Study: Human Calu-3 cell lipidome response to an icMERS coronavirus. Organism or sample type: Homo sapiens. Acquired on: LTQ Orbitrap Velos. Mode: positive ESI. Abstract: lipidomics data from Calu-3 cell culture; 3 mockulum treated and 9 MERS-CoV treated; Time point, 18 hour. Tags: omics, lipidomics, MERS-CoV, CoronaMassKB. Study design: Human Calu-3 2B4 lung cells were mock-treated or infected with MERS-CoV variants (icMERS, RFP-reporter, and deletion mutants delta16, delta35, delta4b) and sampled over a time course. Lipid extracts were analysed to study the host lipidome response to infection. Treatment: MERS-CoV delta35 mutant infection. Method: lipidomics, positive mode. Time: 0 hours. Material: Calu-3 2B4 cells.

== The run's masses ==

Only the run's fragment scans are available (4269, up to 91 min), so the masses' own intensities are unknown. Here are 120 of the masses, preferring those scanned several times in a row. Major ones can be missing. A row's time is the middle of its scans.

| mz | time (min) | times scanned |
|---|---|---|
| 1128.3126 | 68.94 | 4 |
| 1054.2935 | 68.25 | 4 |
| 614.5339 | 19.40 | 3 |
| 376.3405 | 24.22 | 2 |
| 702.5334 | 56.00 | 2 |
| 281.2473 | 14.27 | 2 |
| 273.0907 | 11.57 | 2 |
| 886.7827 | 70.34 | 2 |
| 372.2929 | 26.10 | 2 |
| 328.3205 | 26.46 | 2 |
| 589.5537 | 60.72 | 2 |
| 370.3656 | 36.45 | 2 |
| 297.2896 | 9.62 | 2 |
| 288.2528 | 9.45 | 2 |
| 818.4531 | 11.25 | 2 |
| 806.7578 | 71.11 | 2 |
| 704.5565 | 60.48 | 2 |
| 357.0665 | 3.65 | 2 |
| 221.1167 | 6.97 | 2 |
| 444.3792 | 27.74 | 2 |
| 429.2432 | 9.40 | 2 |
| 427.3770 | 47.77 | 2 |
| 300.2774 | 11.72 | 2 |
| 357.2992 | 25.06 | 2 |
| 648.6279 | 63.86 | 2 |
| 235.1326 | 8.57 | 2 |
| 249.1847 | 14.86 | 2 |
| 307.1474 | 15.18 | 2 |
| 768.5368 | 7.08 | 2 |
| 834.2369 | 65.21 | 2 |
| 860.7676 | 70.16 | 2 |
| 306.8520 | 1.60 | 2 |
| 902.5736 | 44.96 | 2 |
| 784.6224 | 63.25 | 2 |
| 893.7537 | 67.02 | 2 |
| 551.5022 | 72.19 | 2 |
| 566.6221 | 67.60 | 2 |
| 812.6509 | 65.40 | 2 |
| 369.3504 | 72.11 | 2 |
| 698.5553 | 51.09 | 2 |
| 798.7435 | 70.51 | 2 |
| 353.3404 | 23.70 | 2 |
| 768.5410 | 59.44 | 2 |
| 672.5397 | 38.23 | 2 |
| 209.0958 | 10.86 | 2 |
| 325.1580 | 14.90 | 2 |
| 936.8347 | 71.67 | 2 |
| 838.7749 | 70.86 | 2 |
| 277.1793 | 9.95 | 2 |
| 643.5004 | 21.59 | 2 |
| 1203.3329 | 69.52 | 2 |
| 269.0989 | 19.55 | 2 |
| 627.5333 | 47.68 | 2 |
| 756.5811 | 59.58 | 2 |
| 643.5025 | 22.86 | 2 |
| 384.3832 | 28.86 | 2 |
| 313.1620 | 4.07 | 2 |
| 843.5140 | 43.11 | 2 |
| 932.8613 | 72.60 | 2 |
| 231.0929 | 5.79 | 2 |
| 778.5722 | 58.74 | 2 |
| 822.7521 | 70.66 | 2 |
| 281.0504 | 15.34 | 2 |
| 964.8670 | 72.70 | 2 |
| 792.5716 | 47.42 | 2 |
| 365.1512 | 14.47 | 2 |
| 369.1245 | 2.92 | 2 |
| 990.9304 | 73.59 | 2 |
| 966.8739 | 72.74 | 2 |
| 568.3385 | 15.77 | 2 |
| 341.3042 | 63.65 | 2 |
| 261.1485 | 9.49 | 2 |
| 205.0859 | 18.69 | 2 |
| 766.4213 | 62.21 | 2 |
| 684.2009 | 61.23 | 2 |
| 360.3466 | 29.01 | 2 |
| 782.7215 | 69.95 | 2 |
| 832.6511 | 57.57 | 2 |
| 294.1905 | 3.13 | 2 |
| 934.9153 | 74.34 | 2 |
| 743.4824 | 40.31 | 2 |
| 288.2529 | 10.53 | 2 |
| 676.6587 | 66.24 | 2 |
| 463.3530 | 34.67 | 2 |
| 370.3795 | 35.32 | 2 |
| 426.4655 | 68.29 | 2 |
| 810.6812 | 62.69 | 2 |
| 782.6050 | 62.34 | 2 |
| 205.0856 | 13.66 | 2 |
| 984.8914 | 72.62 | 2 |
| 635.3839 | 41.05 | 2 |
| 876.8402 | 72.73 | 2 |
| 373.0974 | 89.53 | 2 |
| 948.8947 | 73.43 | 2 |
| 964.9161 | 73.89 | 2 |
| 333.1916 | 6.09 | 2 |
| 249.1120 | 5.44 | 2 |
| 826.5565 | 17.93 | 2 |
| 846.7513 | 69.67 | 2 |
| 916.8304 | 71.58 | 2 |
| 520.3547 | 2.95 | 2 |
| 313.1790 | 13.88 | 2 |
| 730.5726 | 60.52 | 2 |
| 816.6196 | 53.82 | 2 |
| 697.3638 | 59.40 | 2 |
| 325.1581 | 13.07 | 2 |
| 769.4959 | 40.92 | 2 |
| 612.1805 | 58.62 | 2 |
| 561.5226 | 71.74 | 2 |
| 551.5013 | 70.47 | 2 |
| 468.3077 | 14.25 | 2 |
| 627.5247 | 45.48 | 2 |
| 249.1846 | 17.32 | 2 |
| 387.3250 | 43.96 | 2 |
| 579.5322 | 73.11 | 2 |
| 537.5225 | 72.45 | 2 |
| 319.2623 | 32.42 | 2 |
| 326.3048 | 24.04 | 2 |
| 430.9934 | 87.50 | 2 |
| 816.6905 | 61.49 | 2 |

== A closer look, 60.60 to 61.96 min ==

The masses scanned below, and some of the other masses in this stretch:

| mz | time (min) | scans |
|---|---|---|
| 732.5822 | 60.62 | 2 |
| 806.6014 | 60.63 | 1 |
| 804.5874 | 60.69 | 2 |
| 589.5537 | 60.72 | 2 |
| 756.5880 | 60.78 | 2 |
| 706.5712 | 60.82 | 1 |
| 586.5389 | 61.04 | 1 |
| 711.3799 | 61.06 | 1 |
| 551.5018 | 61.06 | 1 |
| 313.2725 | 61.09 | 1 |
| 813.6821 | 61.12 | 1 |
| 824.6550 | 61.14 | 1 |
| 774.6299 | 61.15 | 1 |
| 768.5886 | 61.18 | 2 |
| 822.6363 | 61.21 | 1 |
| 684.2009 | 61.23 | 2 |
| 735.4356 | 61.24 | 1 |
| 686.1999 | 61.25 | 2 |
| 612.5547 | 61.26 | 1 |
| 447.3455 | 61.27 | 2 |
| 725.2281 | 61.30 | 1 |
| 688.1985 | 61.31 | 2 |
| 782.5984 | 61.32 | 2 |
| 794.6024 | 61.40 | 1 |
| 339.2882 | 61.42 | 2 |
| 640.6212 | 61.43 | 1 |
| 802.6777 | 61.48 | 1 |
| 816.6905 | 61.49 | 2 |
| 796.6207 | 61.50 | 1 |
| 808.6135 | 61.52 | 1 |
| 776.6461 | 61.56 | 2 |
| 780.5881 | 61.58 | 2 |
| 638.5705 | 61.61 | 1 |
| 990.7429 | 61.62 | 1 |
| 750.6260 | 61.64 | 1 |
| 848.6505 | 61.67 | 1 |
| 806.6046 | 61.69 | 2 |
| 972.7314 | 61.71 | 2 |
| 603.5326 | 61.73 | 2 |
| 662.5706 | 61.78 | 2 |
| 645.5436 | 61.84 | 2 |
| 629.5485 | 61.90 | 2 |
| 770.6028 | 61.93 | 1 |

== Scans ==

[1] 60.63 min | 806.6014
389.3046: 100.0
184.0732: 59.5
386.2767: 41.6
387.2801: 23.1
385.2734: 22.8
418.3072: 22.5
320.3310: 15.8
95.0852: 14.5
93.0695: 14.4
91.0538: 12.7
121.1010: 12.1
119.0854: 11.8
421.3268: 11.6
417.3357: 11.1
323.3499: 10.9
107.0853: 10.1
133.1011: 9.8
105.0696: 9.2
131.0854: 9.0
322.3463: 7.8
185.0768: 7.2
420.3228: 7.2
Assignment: Ion formula probably C47H85NO7P+. Confidence 0.80.
Annotated peaks: 91.0538 = C7H7+; 93.0695 = C7H9+; 95.0852 = C7H11+; 105.0696 = C8H9+; 107.0853 = C8H11+; 119.0854 = C9H11+; 121.1010 = C9H13+; 131.0854 = C10H11+; 133.1011 = C10H13+; 184.0732 = C5H15NO4P+; 320.3310 = C22H42N+; 322.3463 = C22H44N+; 385.2734 = C25H37O3+; 389.3046 = C25H41O3+; 417.3357 = C27H45O3+; 418.3072 = C22H45NO4P+; 420.3228 = C22H47NO4P+

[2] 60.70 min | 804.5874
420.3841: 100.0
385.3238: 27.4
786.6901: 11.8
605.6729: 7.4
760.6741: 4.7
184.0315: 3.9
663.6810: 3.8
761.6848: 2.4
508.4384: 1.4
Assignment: Ion formula C47H83NO7P+; adduct and structure open. A better scan would help confirm this. Confidence 0.98.
Annotated peaks: 420.3841 = C27H50NO2+

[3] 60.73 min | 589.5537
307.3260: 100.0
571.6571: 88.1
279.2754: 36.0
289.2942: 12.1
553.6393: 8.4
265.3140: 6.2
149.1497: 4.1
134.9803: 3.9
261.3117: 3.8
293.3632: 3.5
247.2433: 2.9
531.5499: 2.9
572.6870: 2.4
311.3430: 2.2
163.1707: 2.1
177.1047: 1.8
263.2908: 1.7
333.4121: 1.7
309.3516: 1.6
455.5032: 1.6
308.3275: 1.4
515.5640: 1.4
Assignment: Ion formula C39H73O3+; adduct and structure open. A better scan would help confirm this. Much of the strong signal is not assigned to this ion.

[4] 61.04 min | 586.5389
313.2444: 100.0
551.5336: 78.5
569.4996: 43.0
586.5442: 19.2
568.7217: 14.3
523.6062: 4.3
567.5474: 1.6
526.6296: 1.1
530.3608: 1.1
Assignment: Ion formula C35H72NO5+; adduct and structure open. A better scan would help confirm this. Much of the strong signal is not assigned to this ion.

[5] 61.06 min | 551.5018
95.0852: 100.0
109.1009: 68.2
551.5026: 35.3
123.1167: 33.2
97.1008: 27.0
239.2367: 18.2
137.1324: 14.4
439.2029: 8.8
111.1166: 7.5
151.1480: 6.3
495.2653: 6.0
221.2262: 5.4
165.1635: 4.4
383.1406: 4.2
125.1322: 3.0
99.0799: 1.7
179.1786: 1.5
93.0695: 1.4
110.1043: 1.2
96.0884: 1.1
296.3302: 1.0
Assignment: Ion formula C35H67O4+; adduct and structure open. Confidence 1.00.
Annotated peaks: 95.0852 = C7H11+; 97.1008 = C7H13+; 109.1009 = C8H13+; 111.1166 = C8H15+; 123.1167 = C9H15+; 137.1324 = C10H17+; 151.1480 = C11H19+; 165.1635 = C12H21+; 221.2262 = C16H29+; 239.2367 = C16H31O+; 551.5026 = precursor

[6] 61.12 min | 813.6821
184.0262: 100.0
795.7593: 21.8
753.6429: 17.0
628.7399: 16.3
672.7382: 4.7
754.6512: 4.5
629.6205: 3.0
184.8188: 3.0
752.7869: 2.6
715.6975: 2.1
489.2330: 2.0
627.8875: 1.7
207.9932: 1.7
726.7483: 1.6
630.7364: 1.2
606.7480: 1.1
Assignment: Ion formula C47H94N2O6P+; adduct and structure open. Another ion of the same compound would help confirm this.

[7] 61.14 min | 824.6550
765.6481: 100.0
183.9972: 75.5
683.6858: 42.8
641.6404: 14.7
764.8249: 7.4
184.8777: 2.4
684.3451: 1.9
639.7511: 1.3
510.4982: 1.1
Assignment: Ion formula probably C48H91NO7P+. A better scan would help confirm this.

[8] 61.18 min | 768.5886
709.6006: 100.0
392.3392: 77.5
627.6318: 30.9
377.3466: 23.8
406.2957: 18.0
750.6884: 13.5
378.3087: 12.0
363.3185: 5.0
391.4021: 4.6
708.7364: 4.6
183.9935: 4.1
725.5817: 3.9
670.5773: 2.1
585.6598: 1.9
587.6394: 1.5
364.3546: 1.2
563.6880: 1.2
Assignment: Ion formula probably C44H83NO7P+.

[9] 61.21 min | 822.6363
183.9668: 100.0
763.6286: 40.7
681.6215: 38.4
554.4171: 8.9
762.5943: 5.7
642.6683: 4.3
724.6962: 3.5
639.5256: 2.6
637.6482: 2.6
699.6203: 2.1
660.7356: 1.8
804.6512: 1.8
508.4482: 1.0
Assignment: Ion formula probably C48H89NO7P+. A better scan would help confirm this. Much of the strong signal is not assigned to this ion.

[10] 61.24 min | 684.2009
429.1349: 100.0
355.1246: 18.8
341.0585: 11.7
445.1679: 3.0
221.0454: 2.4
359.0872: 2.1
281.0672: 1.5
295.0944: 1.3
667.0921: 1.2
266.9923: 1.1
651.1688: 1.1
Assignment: Likely siloxane background ion. A better scan would help confirm this. Confidence 0.93.

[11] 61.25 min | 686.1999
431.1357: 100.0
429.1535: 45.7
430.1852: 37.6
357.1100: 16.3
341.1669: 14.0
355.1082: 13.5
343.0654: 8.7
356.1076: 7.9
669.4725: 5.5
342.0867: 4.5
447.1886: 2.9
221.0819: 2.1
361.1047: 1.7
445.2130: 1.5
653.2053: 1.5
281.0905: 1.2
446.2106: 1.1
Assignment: Likely siloxane background ion. A better scan would help confirm this. Confidence 0.93.

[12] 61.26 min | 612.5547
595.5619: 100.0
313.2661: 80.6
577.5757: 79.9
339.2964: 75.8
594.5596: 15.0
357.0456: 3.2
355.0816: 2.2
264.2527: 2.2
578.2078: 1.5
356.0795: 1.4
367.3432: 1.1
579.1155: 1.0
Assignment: Ion formula C37H74NO5+; adduct and structure open. A better scan would help confirm this. Much of the strong signal is not assigned to this ion.

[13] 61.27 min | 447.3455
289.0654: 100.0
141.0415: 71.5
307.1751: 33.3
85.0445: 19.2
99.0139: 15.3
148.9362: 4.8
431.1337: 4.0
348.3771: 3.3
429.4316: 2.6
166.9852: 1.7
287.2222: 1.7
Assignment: Ion formula probably C28H47O4+. A better scan would help confirm this. Much of the strong signal is not assigned to this ion.

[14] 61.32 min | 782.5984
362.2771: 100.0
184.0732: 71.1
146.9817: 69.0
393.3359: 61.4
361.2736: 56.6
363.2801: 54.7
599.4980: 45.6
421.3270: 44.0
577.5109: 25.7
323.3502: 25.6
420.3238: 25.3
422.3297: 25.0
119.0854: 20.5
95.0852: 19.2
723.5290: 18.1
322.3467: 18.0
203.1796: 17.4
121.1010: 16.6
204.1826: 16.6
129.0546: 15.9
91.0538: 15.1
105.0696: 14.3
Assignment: Fragments with one fitting formula: 129.0546 C6H9O3+, 121.1010 C9H13+, 119.0854 C9H11+, 105.0696 C8H9+, 95.0852 C7H11+, 91.0538 C7H7+. Often a marker: 91.0538 (benzyl or tropylium); isomers are possible.

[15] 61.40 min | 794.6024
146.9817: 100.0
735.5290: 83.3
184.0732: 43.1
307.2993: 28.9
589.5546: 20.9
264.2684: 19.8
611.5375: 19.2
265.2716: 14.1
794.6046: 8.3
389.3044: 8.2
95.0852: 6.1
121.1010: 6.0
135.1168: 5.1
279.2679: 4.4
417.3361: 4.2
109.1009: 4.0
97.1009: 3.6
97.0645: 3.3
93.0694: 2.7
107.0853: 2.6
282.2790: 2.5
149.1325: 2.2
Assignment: Tentatively the lipid PC O-36:2 (C44H86NO7P, [M+Na]+). Confidence 0.65.
Annotated peaks: 95.0852 = C7H11+; 121.1010 = C9H13+; 135.1168 = C10H15+; 146.9817 = C2H5NaO4P+; 264.2684 = C18H34N+; 279.2679 = C19H35O+; 307.2993 = C21H39O+; 389.3044 = C25H41O3+; 417.3361 = C27H45O3+; 589.5546 = C39H73O3+; 735.5290 = C41H77NaO7P+ (loss of C3H9N); 794.6046 = precursor

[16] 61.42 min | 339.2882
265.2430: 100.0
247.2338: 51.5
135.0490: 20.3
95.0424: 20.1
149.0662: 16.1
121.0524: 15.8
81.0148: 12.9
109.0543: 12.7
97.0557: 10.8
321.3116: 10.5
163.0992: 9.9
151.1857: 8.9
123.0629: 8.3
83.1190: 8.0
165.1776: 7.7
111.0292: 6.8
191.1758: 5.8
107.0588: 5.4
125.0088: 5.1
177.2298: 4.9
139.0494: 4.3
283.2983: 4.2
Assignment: Ion formula probably C21H39O3+. A better scan would help confirm this.

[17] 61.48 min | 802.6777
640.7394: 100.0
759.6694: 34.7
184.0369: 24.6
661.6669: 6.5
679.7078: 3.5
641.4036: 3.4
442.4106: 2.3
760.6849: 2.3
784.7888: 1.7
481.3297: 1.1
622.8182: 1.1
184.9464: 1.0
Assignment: Ion formula probably C46H92NO9+. A better scan would help confirm this. Much of the strong signal is not assigned to this ion.

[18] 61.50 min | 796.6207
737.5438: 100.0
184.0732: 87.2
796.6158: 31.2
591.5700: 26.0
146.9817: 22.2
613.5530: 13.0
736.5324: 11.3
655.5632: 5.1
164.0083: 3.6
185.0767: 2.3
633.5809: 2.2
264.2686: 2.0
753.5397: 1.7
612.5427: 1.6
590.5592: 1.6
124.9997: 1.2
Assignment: Ion formula probably C44H88NNaO7P+. Confidence 0.80. Likely class: Glycerophospholipids.
Annotated peaks: 146.9817 = C2H5NaO4P+; 737.5438 = C41H79NaO7P+ (loss of C3H9N); 796.6158 = precursor

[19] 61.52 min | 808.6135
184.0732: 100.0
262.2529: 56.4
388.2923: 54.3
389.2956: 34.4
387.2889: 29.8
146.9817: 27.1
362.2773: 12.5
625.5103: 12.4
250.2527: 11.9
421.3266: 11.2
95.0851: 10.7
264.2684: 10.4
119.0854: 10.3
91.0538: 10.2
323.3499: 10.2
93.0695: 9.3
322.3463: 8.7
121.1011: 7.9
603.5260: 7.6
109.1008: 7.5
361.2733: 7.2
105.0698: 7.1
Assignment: Fragments with one fitting formula: 121.1011 C9H13+, 119.0854 C9H11+, 109.1008 C8H13+, 105.0698 C8H9+, 95.0851 C7H11+, 93.0695 C7H9+, 91.0538 C7H7+.

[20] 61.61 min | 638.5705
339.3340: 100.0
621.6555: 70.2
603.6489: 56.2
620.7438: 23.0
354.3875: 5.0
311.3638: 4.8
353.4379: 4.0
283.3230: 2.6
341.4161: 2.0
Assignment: Ion formula C39H76NO5+; adduct and structure open. A better scan would help confirm this. Much of the strong signal is not assigned to this ion.

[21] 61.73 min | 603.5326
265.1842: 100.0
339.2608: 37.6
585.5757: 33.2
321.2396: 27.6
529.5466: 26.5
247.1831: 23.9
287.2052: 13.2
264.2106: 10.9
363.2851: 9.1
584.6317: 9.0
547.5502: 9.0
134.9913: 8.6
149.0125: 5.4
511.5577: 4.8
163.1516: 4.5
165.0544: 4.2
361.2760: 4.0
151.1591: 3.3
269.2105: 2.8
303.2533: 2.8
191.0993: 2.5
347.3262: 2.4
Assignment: Ion formula probably C39H71O4+.

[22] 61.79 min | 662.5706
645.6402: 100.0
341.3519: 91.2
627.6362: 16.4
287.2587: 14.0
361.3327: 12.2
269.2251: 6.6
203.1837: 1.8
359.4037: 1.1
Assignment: Ion formula probably C41H76NO5+. Another ion of the same compound would help confirm this. Much of the strong signal is not assigned to this ion.

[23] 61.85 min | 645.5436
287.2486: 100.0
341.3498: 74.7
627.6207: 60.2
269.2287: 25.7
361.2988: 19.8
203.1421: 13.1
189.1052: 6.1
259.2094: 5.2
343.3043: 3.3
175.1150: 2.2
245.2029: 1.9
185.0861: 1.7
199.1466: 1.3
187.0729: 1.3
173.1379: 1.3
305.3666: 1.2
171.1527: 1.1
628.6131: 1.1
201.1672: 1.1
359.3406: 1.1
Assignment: Ion formula probably C41H73O5+. A better scan would help confirm this. Much of the strong signal is not assigned to this ion.

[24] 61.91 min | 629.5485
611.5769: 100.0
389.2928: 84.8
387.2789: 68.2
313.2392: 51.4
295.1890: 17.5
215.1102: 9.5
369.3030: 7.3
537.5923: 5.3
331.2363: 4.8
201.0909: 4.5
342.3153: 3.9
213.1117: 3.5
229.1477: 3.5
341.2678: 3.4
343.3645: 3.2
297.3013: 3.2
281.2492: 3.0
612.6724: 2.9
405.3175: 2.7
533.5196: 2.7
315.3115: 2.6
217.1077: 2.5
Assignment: Ion formula C41H73O4+; adduct and structure open. A better scan would help confirm this. Much of the strong signal is not assigned to this ion.

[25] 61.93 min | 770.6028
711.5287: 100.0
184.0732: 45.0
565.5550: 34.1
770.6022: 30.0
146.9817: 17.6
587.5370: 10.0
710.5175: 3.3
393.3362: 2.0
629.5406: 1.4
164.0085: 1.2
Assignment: Ion formula probably C42H86NNaO7P+. Confidence 0.81.
Annotated peaks: 146.9817 = C2H5NaO4P+; 565.5550 = C37H73O3+; 711.5287 = C39H77NaO7P+ (loss of C3H9N); 770.6022 = precursor

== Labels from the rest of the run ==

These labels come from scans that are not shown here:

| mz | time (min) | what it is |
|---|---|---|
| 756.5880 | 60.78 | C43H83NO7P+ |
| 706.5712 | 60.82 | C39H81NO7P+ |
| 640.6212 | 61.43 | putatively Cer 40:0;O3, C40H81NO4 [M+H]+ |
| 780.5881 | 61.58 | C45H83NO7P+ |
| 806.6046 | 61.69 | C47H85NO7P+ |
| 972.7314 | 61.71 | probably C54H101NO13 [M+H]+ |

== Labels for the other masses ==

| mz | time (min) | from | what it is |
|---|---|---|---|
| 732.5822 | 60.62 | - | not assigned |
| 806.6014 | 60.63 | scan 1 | tentatively C47H85NO7P+ |
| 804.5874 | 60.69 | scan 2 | probably C47H83NO7P+ |
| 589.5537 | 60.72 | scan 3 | probably C39H73O3+ (the spectrum may be mixed) |
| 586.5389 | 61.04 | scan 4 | probably C35H72NO5+ (the spectrum may be mixed) |
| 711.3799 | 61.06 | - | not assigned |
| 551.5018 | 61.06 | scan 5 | C35H67O4+ |
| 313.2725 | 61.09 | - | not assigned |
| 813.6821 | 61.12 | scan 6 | probably C47H94N2O6P+ |
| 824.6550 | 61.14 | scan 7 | tentatively C48H91NO7P+ |
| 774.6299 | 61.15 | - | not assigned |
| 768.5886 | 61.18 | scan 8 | tentatively C44H83NO7P+ |
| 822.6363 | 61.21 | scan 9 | tentatively C48H89NO7P+ (the spectrum may be mixed) |
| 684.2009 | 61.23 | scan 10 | probably a siloxane background ion |
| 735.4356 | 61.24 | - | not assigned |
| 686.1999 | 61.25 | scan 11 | probably a siloxane background ion |
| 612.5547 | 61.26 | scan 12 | probably C37H74NO5+ (the spectrum may be mixed) |
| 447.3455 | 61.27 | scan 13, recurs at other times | tentatively C28H47O4+ (the spectrum may be mixed) (perhaps background, or a peak's tail) |
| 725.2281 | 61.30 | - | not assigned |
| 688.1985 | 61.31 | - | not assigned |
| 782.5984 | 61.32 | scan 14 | not assigned |
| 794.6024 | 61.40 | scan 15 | tentatively PC O-36:2, C44H86NO7P [M+Na]+ |
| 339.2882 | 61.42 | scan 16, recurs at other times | tentatively C21H39O3+ (perhaps background, or a peak's tail) |
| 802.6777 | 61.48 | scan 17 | tentatively C46H92NO9+ (the spectrum may be mixed) |
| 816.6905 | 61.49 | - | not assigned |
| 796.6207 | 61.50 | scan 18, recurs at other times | tentatively C44H88NNaO7P+ (perhaps background, or a peak's tail) |
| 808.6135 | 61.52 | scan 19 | not assigned |
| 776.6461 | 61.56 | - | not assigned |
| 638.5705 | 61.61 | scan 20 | probably C39H76NO5+ (the spectrum may be mixed) |
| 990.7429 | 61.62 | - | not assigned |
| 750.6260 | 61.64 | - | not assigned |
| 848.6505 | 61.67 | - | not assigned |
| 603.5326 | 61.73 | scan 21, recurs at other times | tentatively C39H71O4+ (perhaps background, or a peak's tail) |
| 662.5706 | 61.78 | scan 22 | tentatively C41H76NO5+ (the spectrum may be mixed) |
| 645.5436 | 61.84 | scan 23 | tentatively C41H73O5+ (the spectrum may be mixed) |
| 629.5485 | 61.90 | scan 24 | probably C41H73O4+ (the spectrum may be mixed) |
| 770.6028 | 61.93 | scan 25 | tentatively C42H86NNaO7P+ |